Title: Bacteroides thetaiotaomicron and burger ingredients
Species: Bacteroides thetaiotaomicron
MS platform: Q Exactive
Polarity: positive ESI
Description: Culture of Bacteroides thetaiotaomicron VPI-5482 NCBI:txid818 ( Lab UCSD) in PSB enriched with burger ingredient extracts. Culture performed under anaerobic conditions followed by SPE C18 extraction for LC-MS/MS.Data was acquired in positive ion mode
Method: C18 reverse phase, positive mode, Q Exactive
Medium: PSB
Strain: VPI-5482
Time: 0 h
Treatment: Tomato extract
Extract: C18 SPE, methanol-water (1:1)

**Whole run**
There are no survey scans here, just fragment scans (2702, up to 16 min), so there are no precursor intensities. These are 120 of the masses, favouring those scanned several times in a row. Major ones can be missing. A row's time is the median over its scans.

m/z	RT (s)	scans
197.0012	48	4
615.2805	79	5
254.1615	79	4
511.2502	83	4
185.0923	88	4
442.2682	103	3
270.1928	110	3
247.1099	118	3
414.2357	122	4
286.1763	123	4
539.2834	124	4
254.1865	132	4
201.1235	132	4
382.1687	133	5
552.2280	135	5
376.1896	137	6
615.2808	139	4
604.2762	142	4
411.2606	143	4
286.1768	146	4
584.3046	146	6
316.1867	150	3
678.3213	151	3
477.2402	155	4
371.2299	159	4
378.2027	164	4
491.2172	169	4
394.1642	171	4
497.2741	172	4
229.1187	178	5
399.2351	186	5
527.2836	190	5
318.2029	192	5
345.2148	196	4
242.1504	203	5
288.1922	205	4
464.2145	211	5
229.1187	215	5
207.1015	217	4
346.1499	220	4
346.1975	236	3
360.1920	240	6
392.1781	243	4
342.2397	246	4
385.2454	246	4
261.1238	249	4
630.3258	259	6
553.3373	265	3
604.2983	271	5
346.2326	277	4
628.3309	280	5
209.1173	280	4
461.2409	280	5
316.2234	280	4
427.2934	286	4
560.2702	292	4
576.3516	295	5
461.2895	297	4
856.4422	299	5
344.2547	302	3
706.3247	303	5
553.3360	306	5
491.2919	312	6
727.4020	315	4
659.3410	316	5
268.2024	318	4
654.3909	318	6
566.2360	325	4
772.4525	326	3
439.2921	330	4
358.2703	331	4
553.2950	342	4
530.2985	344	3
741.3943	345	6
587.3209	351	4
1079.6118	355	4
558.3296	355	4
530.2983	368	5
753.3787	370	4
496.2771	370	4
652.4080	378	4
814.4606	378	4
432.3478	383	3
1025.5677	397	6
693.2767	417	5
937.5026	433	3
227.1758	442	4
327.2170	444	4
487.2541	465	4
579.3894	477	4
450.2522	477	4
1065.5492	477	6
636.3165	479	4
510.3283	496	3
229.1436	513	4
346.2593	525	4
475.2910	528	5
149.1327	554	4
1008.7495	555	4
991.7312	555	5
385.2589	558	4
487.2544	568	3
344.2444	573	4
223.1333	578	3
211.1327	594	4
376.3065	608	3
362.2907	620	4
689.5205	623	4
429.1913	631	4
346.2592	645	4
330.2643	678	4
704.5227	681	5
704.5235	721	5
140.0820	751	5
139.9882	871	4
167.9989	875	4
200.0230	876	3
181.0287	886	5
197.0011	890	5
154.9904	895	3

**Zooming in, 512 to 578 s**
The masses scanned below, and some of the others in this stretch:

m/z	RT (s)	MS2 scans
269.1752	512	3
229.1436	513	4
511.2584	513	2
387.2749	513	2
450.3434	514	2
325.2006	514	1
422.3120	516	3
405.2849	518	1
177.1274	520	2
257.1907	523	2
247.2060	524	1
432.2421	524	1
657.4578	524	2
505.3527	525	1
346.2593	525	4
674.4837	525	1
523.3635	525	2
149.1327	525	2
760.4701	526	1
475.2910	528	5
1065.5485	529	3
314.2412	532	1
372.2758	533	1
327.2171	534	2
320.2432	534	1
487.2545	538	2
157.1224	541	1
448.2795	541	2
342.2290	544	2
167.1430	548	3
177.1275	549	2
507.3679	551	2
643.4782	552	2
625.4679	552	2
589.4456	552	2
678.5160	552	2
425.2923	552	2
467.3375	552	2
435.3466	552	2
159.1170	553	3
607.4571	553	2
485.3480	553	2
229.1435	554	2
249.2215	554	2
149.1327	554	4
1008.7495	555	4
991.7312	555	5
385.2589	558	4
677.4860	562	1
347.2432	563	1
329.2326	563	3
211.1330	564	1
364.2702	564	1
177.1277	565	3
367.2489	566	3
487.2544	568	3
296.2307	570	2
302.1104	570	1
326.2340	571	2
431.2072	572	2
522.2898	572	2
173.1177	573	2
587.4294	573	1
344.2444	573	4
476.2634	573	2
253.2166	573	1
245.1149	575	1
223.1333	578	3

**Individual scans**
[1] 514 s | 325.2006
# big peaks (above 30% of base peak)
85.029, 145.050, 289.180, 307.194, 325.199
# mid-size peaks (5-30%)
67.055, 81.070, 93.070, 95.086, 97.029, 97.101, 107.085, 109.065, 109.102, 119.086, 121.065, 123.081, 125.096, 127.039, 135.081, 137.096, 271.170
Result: Mass differences fit 2 H2O to 289.180, 3 H2O to 271.170. By mass alone: 145.050 C6H9O4+, 137.096 C9H13O+, 135.081 C9H11O+, 127.039 C6H7O3+, 125.096 C8H13O+, 123.081 C8H11O+, 121.065 C8H9O+, 119.086 C9H11+, 109.102 C8H13+, 109.065 C7H9O+, 107.085 C8H11+, 97.101 C7H13+, 97.029 C5H5O2+, 95.086 C7H11+, 93.070 C7H9+, 85.029 C4H5O2+, 81.070 C6H9+, 67.055 C5H7+.

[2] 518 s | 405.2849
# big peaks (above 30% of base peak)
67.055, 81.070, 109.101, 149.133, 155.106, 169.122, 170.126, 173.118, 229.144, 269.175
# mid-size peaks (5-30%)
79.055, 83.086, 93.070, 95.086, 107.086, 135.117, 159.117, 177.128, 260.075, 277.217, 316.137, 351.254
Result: Tentative composition C21H41O7+. This ion alone may not settle the call. Confidence 0.89.
Annotated peaks:
67.055 C5H7+
79.055 C6H7+
81.070 C6H9+
83.086 C6H11+
93.070 C7H9+
95.086 C7H11+
107.086 C8H11+
109.101 C8H13+
135.117 C10H15+
149.133 C11H17+
155.106 C9H15O2+
159.117 C12H15+
169.122 C10H17O2+
173.118 C9H17O3+
177.128 C12H17O+
229.144 C12H21O4+
277.217 C18H29O2+
351.254 C21H35O4+ (3 H2O lost)

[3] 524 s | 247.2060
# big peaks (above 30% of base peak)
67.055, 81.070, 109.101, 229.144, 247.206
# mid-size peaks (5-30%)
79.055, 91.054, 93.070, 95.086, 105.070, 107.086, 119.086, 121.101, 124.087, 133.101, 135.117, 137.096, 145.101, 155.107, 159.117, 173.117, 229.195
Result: Ion formula C17H27O+; adduct and structure open. Confidence 1.00.
Annotated peaks:
67.055 C5H7+
79.055 C6H7+
81.070 C6H9+
91.054 C7H7+
93.070 C7H9+
95.086 C7H11+
105.070 C8H9+
107.086 C8H11+
109.101 C8H13+
119.086 C9H11+
121.101 C9H13+
133.101 C10H13+
135.117 C10H15+
137.096 C9H13O+
145.101 C11H13+
159.117 C12H15+ (C5H12O lost)
229.195 C17H25+ (H2O lost)
247.206 C17H27O+ precursor

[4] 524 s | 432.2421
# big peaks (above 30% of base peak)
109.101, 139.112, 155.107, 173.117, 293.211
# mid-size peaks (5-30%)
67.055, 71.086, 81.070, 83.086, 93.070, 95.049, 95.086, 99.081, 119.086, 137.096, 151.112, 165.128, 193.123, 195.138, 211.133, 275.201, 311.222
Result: Tentative composition C21H38NO6S+. This ion alone may not settle the call. Confidence 0.82.
Annotated peaks:
67.055 C5H7+
71.086 C5H11+
81.070 C6H9+
83.086 C6H11+
93.070 C7H9+
95.049 C6H7O+
95.086 C7H11+
99.081 C6H11O+
109.101 C8H13+
119.086 C9H11+
137.096 C9H13O+
139.112 C9H15O+
151.112 C10H15O+
155.107 C9H15O2+
165.128 C11H17O+
173.117 C9H17O3+
193.123 C12H17O2+
195.138 C12H19O2+
211.133 C12H19O3+
275.201 C18H27O2+
293.211 C18H29O3+
311.222 C18H31O4+

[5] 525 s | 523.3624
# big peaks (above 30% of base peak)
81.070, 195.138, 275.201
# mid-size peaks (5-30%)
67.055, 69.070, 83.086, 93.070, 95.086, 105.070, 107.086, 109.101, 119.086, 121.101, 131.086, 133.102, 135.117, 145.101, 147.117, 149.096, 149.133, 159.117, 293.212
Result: Tentative composition C30H51O7+. Confidence 0.65.
Annotated peaks:
67.055 C5H7+
69.070 C5H9+
81.070 C6H9+
83.086 C6H11+
93.070 C7H9+
95.086 C7H11+
105.070 C8H9+
107.086 C8H11+
109.101 C8H13+
119.086 C9H11+
121.101 C9H13+
131.086 C10H11+
133.102 C10H13+
135.117 C10H15+
145.101 C11H13+
147.117 C11H15+
149.096 C10H13O+
149.133 C11H17+
159.117 C12H15+
195.138 C12H19O2+
275.201 C18H27O2+
293.212 C18H29O3+

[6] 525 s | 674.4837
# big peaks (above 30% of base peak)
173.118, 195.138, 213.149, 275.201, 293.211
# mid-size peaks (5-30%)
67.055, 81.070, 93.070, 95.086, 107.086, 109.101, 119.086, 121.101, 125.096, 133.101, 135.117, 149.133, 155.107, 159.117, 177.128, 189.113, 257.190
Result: Ion C36H68NO10+, likely [M+NH4]+ of C36H64O10; structure open. Confidence 0.71.
Annotated peaks:
67.055 C5H7+
81.070 C6H9+
93.070 C7H9+
95.086 C7H11+
107.086 C8H11+
109.101 C8H13+
119.086 C9H11+
121.101 C9H13+
125.096 C8H13O+
133.101 C10H13+
135.117 C10H15+
149.133 C11H17+
155.107 C9H15O2+
159.117 C12H15+
173.118 C9H17O3+
177.128 C12H17O+
189.113 C9H17O4+
195.138 C12H19O2+
213.149 C12H21O3+
257.190 C18H25O+
275.201 C18H27O2+
293.211 C18H29O3+

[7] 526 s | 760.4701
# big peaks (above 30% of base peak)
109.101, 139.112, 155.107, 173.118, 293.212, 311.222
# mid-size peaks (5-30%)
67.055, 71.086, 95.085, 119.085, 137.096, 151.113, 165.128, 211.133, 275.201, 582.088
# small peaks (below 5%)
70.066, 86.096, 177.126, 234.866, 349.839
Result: By mass alone: 173.118 C9H17O3+, 165.128 C11H17O+, 155.107 C9H15O2+, 151.113 C10H15O+, 139.112 C9H15O+, 137.096 C9H13O+, 119.085 C9H11+, 109.101 C8H13+, 95.085 C7H11+, 71.086 C5H11+, 67.055 C5H7+.

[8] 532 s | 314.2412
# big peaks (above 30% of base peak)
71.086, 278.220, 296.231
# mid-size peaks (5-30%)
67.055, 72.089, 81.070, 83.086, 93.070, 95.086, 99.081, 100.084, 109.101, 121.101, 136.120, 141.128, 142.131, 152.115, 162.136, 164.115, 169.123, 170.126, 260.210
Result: Ion formula C18H33O4+; adduct and structure open. The selected precursor is its M+1 isotope peak.

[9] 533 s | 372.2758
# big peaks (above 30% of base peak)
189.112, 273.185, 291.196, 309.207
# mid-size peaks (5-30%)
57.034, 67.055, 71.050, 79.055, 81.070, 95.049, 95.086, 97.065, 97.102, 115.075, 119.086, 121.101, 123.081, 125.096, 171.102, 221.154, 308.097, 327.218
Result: Tentative formulas, best first: C20H38NO5+, score 0.51. Under C20H38NO5+: fragment formulas: 327.218 C18H31O5+, 309.207 C18H29O4+, 291.196 C18H27O3+, 273.185 C18H25O2+, 189.112 C9H17O4+, 171.102 C9H15O3+, 125.096 C8H13O+, 123.081 C8H11O+, 121.101 C9H13+, 119.086 C9H11+, 115.075 C6H11O2+, 97.102 C7H13+, 97.065 C6H9O+, 95.086 C7H11+, 95.049 C6H7O+, 81.070 C6H9+, 79.055 C6H7+, 71.050 C4H7O+, 67.055 C5H7+, 57.034 C3H5O+.

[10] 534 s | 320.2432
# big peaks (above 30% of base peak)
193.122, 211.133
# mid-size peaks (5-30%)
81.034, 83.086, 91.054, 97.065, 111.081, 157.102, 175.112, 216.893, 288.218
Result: Ion formula C16H34NO5+; adduct and structure open. This scan alone may not settle the call. Much of the strong signal is not assigned to this ion.

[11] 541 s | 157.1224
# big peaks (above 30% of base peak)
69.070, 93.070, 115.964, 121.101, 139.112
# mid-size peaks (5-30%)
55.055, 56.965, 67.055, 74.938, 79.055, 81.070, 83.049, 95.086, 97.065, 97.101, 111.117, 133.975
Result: Ion C9H17O2+, likely [M+H]+ of C9H16O2; structure open. Confidence 0.91.
Candidates for C9H16O2 [M+H]+, with the chance of each:
10% Delta-nonalactone, CCCCC1CCCC(=O)O1
8% Allyl hexanoate, C=CCOC(=O)CCCCC
6% Hept-trans-2-en-1-yl acetate, CCCCC=CCOC(C)=O
6% 8-ethyloxocan-2-one, CCC1CCCCCC(=O)O1
5% -Nonanolactone, CCCCCC1CCC(=O)O1
65% other
Annotated peaks:
55.055 C4H7+
67.055 C5H7+ (C4H10O2 lost)
69.070 C5H9+ (C4H8O2 lost)
79.055 C6H7+
81.070 C6H9+ (C3H8O2 lost)
83.049 C5H7O+ (C4H10O lost)
93.070 C7H9+
95.086 C7H11+ (C2H6O2 lost)
97.065 C6H9O+ (C3H8O lost)
97.101 C7H13+ (C2H4O2 lost)
111.117 C8H15+ (CH2O2 lost)
121.101 C9H13+ (2 H2O lost)
139.112 C9H15O+ (H2O lost)

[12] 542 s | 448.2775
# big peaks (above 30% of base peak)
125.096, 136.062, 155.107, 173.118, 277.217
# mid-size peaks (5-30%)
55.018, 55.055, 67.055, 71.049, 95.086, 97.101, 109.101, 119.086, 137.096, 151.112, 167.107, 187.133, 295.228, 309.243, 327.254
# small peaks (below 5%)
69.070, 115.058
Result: By mass alone: 173.118 C9H17O3+, 155.107 C9H15O2+, 151.112 C10H15O+, 137.096 C9H13O+, 136.062 C5H6N5+, 125.096 C8H13O+, 119.086 C9H11+, 109.101 C8H13+, 97.101 C7H13+, 95.086 C7H11+, 71.049 C4H7O+, 67.055 C5H7+, 55.055 C4H7+, 55.018 C3H3O+. Commonly read as 136.062 (protonated adenine), though other structures fit. Tentative formulas, best first: C19H38N5O7+, score 0.16.

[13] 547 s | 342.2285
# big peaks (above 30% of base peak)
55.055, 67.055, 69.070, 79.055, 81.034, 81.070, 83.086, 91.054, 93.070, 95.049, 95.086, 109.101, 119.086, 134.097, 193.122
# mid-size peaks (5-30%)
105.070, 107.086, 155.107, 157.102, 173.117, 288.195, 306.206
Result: Ion C18H32NO5+, likely [M+H]+ of C18H31NO5; structure open. Confidence 0.80.
Annotated peaks:
55.055 C4H7+
67.055 C5H7+
69.070 C5H9+
79.055 C6H7+
81.034 C5H5O+
81.070 C6H9+
83.086 C6H11+
91.054 C7H7+
93.070 C7H9+
95.049 C6H7O+
95.086 C7H11+
105.070 C8H9+
107.086 C8H11+
109.101 C8H13+
119.086 C9H11+
134.097 C9H12N+
155.107 C9H15O2+
157.102 C12H13+
173.117 C9H17O3+
193.122 C12H17O2+
288.195 C18H26NO2+ (3 H2O lost)
306.206 C18H28NO3+ (2 H2O lost)

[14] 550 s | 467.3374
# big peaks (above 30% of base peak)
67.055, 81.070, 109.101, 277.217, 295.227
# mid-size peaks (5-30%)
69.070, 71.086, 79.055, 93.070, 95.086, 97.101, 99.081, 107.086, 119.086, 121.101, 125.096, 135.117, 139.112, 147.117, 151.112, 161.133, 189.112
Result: Tentative composition C27H47O6+. Confidence 0.60.
Annotated peaks:
67.055 C5H7+
69.070 C5H9+
71.086 C5H11+
79.055 C6H7+
81.070 C6H9+
93.070 C7H9+
95.086 C7H11+
97.101 C7H13+
99.081 C6H11O+
107.086 C8H11+
109.101 C8H13+
119.086 C9H11+
121.101 C9H13+
125.096 C8H13O+
135.117 C10H15+
139.112 C9H15O+
147.117 C11H15+
151.112 C10H15O+
161.133 C12H17+
189.112 C9H17O4+
277.217 C18H29O2+
295.227 C18H31O3+

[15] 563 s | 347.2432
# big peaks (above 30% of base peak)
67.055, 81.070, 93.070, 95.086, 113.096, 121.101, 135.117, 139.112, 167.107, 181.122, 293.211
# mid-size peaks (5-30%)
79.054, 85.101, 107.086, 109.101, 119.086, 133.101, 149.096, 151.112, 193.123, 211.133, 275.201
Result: Ion C18H35O6+, likely [M+H]+ of C18H34O6; structure open. Confidence 0.97. Class: Fatty Acyls.
Annotated peaks:
67.055 C5H7+
79.054 C6H7+
81.070 C6H9+
85.101 C6H13+
93.070 C7H9+
95.086 C7H11+
107.086 C8H11+
109.101 C8H13+
113.096 C7H13O+
119.086 C9H11+
121.101 C9H13+
133.101 C10H13+
135.117 C10H15+
139.112 C9H15O+
149.096 C10H13O+
151.112 C10H15O+
167.107 C10H15O2+
181.122 C11H17O2+
275.201 C18H27O2+
293.211 C18H29O3+ (3 H2O lost)

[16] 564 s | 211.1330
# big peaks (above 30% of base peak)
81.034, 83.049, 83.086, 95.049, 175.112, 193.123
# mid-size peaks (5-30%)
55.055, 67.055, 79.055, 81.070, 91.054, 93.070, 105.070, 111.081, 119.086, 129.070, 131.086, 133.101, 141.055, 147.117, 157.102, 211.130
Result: Ion formula C12H19O3+; adduct and structure open. Possibly formed in the source. Confidence 1.00.
Annotated peaks:
55.055 C4H7+
67.055 C5H7+
79.055 C6H7+
81.034 C5H5O+
81.070 C6H9+
83.049 C5H7O+
83.086 C6H11+
91.054 C7H7+
93.070 C7H9+
95.049 C6H7O+
105.070 C8H9+
111.081 C7H11O+
119.086 C9H11+ (C3H8O3 lost)
129.070 C10H9+
131.086 C10H11+
133.101 C10H13+ (C2H6O3 lost)
141.055 C7H9O3+ (C5H10 lost)
147.117 C11H15+ (CH2O2 + H2O lost)
157.102 C12H13+ (3 H2O lost)
175.112 C12H15O+ (2 H2O lost)
193.123 C12H17O2+ (H2O lost)

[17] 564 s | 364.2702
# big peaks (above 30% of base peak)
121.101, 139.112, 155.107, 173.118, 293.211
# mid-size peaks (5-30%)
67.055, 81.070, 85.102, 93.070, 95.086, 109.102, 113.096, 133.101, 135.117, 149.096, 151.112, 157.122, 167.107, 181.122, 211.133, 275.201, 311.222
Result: Elutes with scan 15, and together they fit one molecule, C18H34O6, as [M+H]+ there and [M+NH4]+ here. The ion is then C18H38NO6+.
Annotated peaks:
67.055 C5H7+
81.070 C6H9+
85.102 C6H13+
93.070 C7H9+
95.086 C7H11+
109.102 C8H13+
113.096 C7H13O+
121.101 C9H13+
133.101 C10H13+
135.117 C10H15+
139.112 C9H15O+
149.096 C10H13O+
151.112 C10H15O+
155.107 C9H15O2+
157.122 C9H17O2+
167.107 C10H15O2+
173.118 C9H17O3+
181.122 C11H17O2+
275.201 C18H27O2+
293.211 C18H29O3+
311.222 C18H31O4+ (2 H2O + NH3 lost)

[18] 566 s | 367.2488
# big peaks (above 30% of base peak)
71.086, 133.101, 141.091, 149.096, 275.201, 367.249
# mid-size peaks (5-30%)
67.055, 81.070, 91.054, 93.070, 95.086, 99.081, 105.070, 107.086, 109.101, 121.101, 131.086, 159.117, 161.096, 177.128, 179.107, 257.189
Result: Ion formula C21H35O5+; adduct and structure open. Confidence 1.00.
Annotated peaks:
67.055 C5H7+
71.086 C5H11+
81.070 C6H9+
91.054 C7H7+
93.070 C7H9+
95.086 C7H11+
99.081 C6H11O+
105.070 C8H9+
107.086 C8H11+
109.101 C8H13+
121.101 C9H13+
131.086 C10H11+
133.101 C10H13+
141.091 C8H13O2+
149.096 C10H13O+
159.117 C12H15+
161.096 C11H13O+
177.128 C12H17O+
179.107 C11H15O2+
275.201 C18H27O2+ (C3H8O3 lost)
367.249 C21H35O5+ precursor

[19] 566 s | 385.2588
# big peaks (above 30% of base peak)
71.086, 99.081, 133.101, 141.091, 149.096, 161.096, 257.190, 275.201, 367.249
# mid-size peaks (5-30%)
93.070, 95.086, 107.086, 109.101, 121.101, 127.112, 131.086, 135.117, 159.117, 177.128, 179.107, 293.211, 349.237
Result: A weak lead: MG 18:3;O2, C21H36O6, [M+H]+. Confidence 0.68.
Annotated peaks:
71.086 C5H11+
93.070 C7H9+
95.086 C7H11+
99.081 C6H11O+
107.086 C8H11+
109.101 C8H13+
121.101 C9H13+
127.112 C8H15O+
131.086 C10H11+
133.101 C10H13+
135.117 C10H15+
141.091 C8H13O2+
149.096 C10H13O+
159.117 C12H15+
161.096 C11H13O+
177.128 C12H17O+
179.107 C11H15O2+
257.190 C18H25O+
275.201 C18H27O2+
293.211 C18H29O3+ (C3H8O3 lost)
349.237 C21H33O4+ (2 H2O lost)
367.249 C21H35O5+ (H2O lost)

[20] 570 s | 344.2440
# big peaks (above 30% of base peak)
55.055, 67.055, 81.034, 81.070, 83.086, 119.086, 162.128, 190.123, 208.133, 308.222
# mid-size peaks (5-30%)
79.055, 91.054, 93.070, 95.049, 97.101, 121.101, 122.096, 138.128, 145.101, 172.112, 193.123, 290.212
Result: Level 4: C18H33NO5 | [M+H]+.
Annotated peaks:
55.055 C4H7+
67.055 C5H7+
79.055 C6H7+
81.034 C5H5O+
81.070 C6H9+
83.086 C6H11+
91.054 C7H7+
93.070 C7H9+
95.049 C6H7O+
97.101 C7H13+
119.086 C9H11+
121.101 C9H13+
122.096 C8H12N+
138.128 C9H16N+
145.101 C11H13+
162.128 C11H16N+
172.112 C12H14N+
290.212 C18H28NO2+ (3 H2O lost)
308.222 C18H30NO3+ (2 H2O lost)

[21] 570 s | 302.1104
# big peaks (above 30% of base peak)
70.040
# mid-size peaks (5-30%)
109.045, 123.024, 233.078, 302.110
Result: Neutral formula C16H13F2N3O ([M+H]+); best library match flutriafol, SMILES OC(Cn1cncn1)(c1ccc(F)cc1)c1ccccc1F.
Annotated peaks:
109.045 C7H6F+ fluorobenzyl
123.024 C7H4FO+
233.078 C14H11F2O+ (C2H3N3 lost)
302.110 C16H14F2N3O+ precursor

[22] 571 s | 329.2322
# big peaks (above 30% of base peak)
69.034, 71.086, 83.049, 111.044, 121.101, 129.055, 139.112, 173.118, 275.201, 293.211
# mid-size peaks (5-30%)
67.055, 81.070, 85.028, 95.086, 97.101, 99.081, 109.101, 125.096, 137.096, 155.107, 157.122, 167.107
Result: Ion formula C18H33O5+; adduct and structure open. Confidence 0.99.
Annotated peaks:
67.055 C5H7+
69.034 C4H5O+
71.086 C5H11+
81.070 C6H9+
83.049 C5H7O+
85.028 C4H5O2+
95.086 C7H11+
97.101 C7H13+
99.081 C6H11O+
109.101 C8H13+
111.044 C6H7O2+
121.101 C9H13+
125.096 C8H13O+
129.055 C6H9O3+
137.096 C9H13O+
139.112 C9H15O+
155.107 C9H15O2+
157.122 C9H17O2+
167.107 C10H15O2+
173.118 C9H17O3+
275.201 C18H27O2+ (3 H2O lost)
293.211 C18H29O3+ (2 H2O lost)

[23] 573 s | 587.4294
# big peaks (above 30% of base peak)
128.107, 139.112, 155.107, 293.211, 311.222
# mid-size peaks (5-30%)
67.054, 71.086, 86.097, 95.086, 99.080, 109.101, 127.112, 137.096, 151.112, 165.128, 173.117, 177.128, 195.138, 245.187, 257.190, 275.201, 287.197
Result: By mass alone: 173.117 C9H17O3+, 165.128 C11H17O+, 155.107 C9H15O2+, 151.112 C10H15O+, 139.112 C9H15O+, 137.096 C9H13O+, 128.107 C7H14NO+, 127.112 C8H15O+, 109.101 C8H13+, 99.080 C6H11O+, 95.086 C7H11+, 86.097 C5H12N+, 71.086 C5H11+, 67.054 C5H7+.

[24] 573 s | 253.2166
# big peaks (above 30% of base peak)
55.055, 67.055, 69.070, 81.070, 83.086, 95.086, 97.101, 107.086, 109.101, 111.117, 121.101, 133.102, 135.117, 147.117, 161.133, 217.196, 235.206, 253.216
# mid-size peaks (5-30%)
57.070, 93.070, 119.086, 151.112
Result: Ion formula C16H29O2+; adduct and structure open. Confidence 1.00.
Annotated peaks:
55.055 C4H7+
57.070 C4H9+
67.055 C5H7+
69.070 C5H9+
81.070 C6H9+
83.086 C6H11+
93.070 C7H9+
95.086 C7H11+
97.101 C7H13+
107.086 C8H11+
109.101 C8H13+
111.117 C8H15+
119.086 C9H11+
121.101 C9H13+
133.102 C10H13+
135.117 C10H15+
151.112 C10H15O+
217.196 C16H25+ (2 H2O lost)
235.206 C16H27O+ (H2O lost)
253.216 C16H29O2+ precursor

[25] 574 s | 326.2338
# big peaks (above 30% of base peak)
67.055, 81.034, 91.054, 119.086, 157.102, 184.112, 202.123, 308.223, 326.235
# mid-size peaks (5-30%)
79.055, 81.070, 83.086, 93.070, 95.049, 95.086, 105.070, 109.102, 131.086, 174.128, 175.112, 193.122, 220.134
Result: Comes out with scan 20, and the two masses fit one molecule, C18H33NO5, as [M+H]+ there and [M+H-H2O]+ here. That would make the ion C18H32NO4+.
Annotated peaks:
67.055 C5H7+
79.055 C6H7+
81.034 C5H5O+
81.070 C6H9+
83.086 C6H11+
91.054 C7H7+
93.070 C7H9+
95.049 C6H7O+
95.086 C7H11+
105.070 C8H9+
109.102 C8H13+
119.086 C9H11+
131.086 C10H11+
157.102 C12H13+
174.128 C12H16N+
175.112 C12H15O+
193.122 C12H17O2+
308.223 C18H30NO3+ (H2O lost)
326.235 C18H32NO4+ precursor

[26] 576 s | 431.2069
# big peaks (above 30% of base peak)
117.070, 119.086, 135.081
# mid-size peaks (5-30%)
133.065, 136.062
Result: Tentative composition C24H31O7+. Confidence 0.63.
Annotated peaks:
117.070 C9H9+
119.086 C9H11+
133.065 C9H9O+
135.081 C9H11O+

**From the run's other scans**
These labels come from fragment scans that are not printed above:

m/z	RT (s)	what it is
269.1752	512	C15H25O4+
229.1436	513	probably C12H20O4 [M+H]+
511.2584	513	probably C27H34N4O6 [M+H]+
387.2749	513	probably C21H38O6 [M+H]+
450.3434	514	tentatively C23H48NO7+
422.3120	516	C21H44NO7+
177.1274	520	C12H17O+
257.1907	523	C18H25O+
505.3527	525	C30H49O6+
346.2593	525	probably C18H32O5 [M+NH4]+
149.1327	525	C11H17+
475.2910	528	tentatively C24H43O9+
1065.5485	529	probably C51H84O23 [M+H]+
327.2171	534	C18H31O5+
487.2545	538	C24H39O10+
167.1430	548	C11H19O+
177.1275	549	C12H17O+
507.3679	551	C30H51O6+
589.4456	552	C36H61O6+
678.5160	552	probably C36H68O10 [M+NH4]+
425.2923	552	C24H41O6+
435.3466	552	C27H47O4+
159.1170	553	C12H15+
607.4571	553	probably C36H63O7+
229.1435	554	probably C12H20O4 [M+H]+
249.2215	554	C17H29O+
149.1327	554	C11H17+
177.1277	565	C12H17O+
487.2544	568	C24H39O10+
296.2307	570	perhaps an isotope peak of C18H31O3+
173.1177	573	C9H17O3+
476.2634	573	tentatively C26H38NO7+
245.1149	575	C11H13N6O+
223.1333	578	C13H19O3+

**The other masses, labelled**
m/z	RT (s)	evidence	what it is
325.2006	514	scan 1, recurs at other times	no label (perhaps background, or a peak's tail)
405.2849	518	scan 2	tentatively C21H41O7+
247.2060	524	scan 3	C17H27O+
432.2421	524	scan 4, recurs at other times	tentatively C21H38NO6S+ (perhaps background, or a peak's tail)
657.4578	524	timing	probably [M+H]+ of the molecule that gives 674.4837 (C36H64O10)
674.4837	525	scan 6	probably C36H64O10 [M+NH4]+
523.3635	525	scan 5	tentatively C30H51O7+
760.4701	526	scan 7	no label
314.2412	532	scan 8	perhaps an isotope peak of C18H33O4+
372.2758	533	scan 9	no label
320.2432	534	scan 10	probably C16H34NO5+ (the spectrum may be mixed)
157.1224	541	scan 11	probably C9H16O2 [M+H]+
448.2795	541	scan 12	no label
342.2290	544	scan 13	probably C18H31NO5 [M+H]+
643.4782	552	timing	probably [M+H-H2O]+ of the molecule that gives 678.5160 (C36H68O10)
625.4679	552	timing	probably [M+H-2H2O]+ of the molecule that gives 678.5160 (C36H68O10)
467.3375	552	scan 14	tentatively C27H47O6+
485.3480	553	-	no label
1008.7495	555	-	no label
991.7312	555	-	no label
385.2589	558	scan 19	tentatively MG 18:3;O2, C21H36O6 [M+H]+
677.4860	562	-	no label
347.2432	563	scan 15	probably C18H34O6 [M+H]+
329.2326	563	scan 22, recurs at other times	C18H33O5+ (perhaps background, or a peak's tail)
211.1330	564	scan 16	C12H19O3+
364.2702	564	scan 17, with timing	probably [M+NH4]+ of the molecule that gives 347.2432 (C18H34O6)
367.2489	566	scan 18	C21H35O5+
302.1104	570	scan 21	putatively flutriafol, C16H13F2N3O [M+H]+
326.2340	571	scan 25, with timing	probably [M+H-H2O]+ of the molecule that gives 344.2444 (C18H33NO5)
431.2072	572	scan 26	tentatively C24H31O7+
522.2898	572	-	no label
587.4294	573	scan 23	no label
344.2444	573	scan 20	probably C18H33NO5 [M+H]+
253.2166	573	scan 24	C16H29O2+

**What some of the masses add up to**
- At 525 s, 2 masses probably come from one molecule, C36H64O10: 674.4837 [M+NH4]+ and 657.4578 [M+H]+.
- At 552 s, 3 masses probably come from one molecule, C36H68O10: 678.5160 [M+NH4]+, 643.4782 [M+H-H2O]+ and 625.4679 [M+H-2H2O]+.
- At 563 s, 2 masses probably come from one molecule, C18H34O6: 347.2432 [M+H]+ and 364.2702 [M+NH4]+.
- At 573 s, 2 masses probably come from one molecule, C18H33NO5: 344.2444 [M+H]+ and 326.2340 [M+H-H2O]+.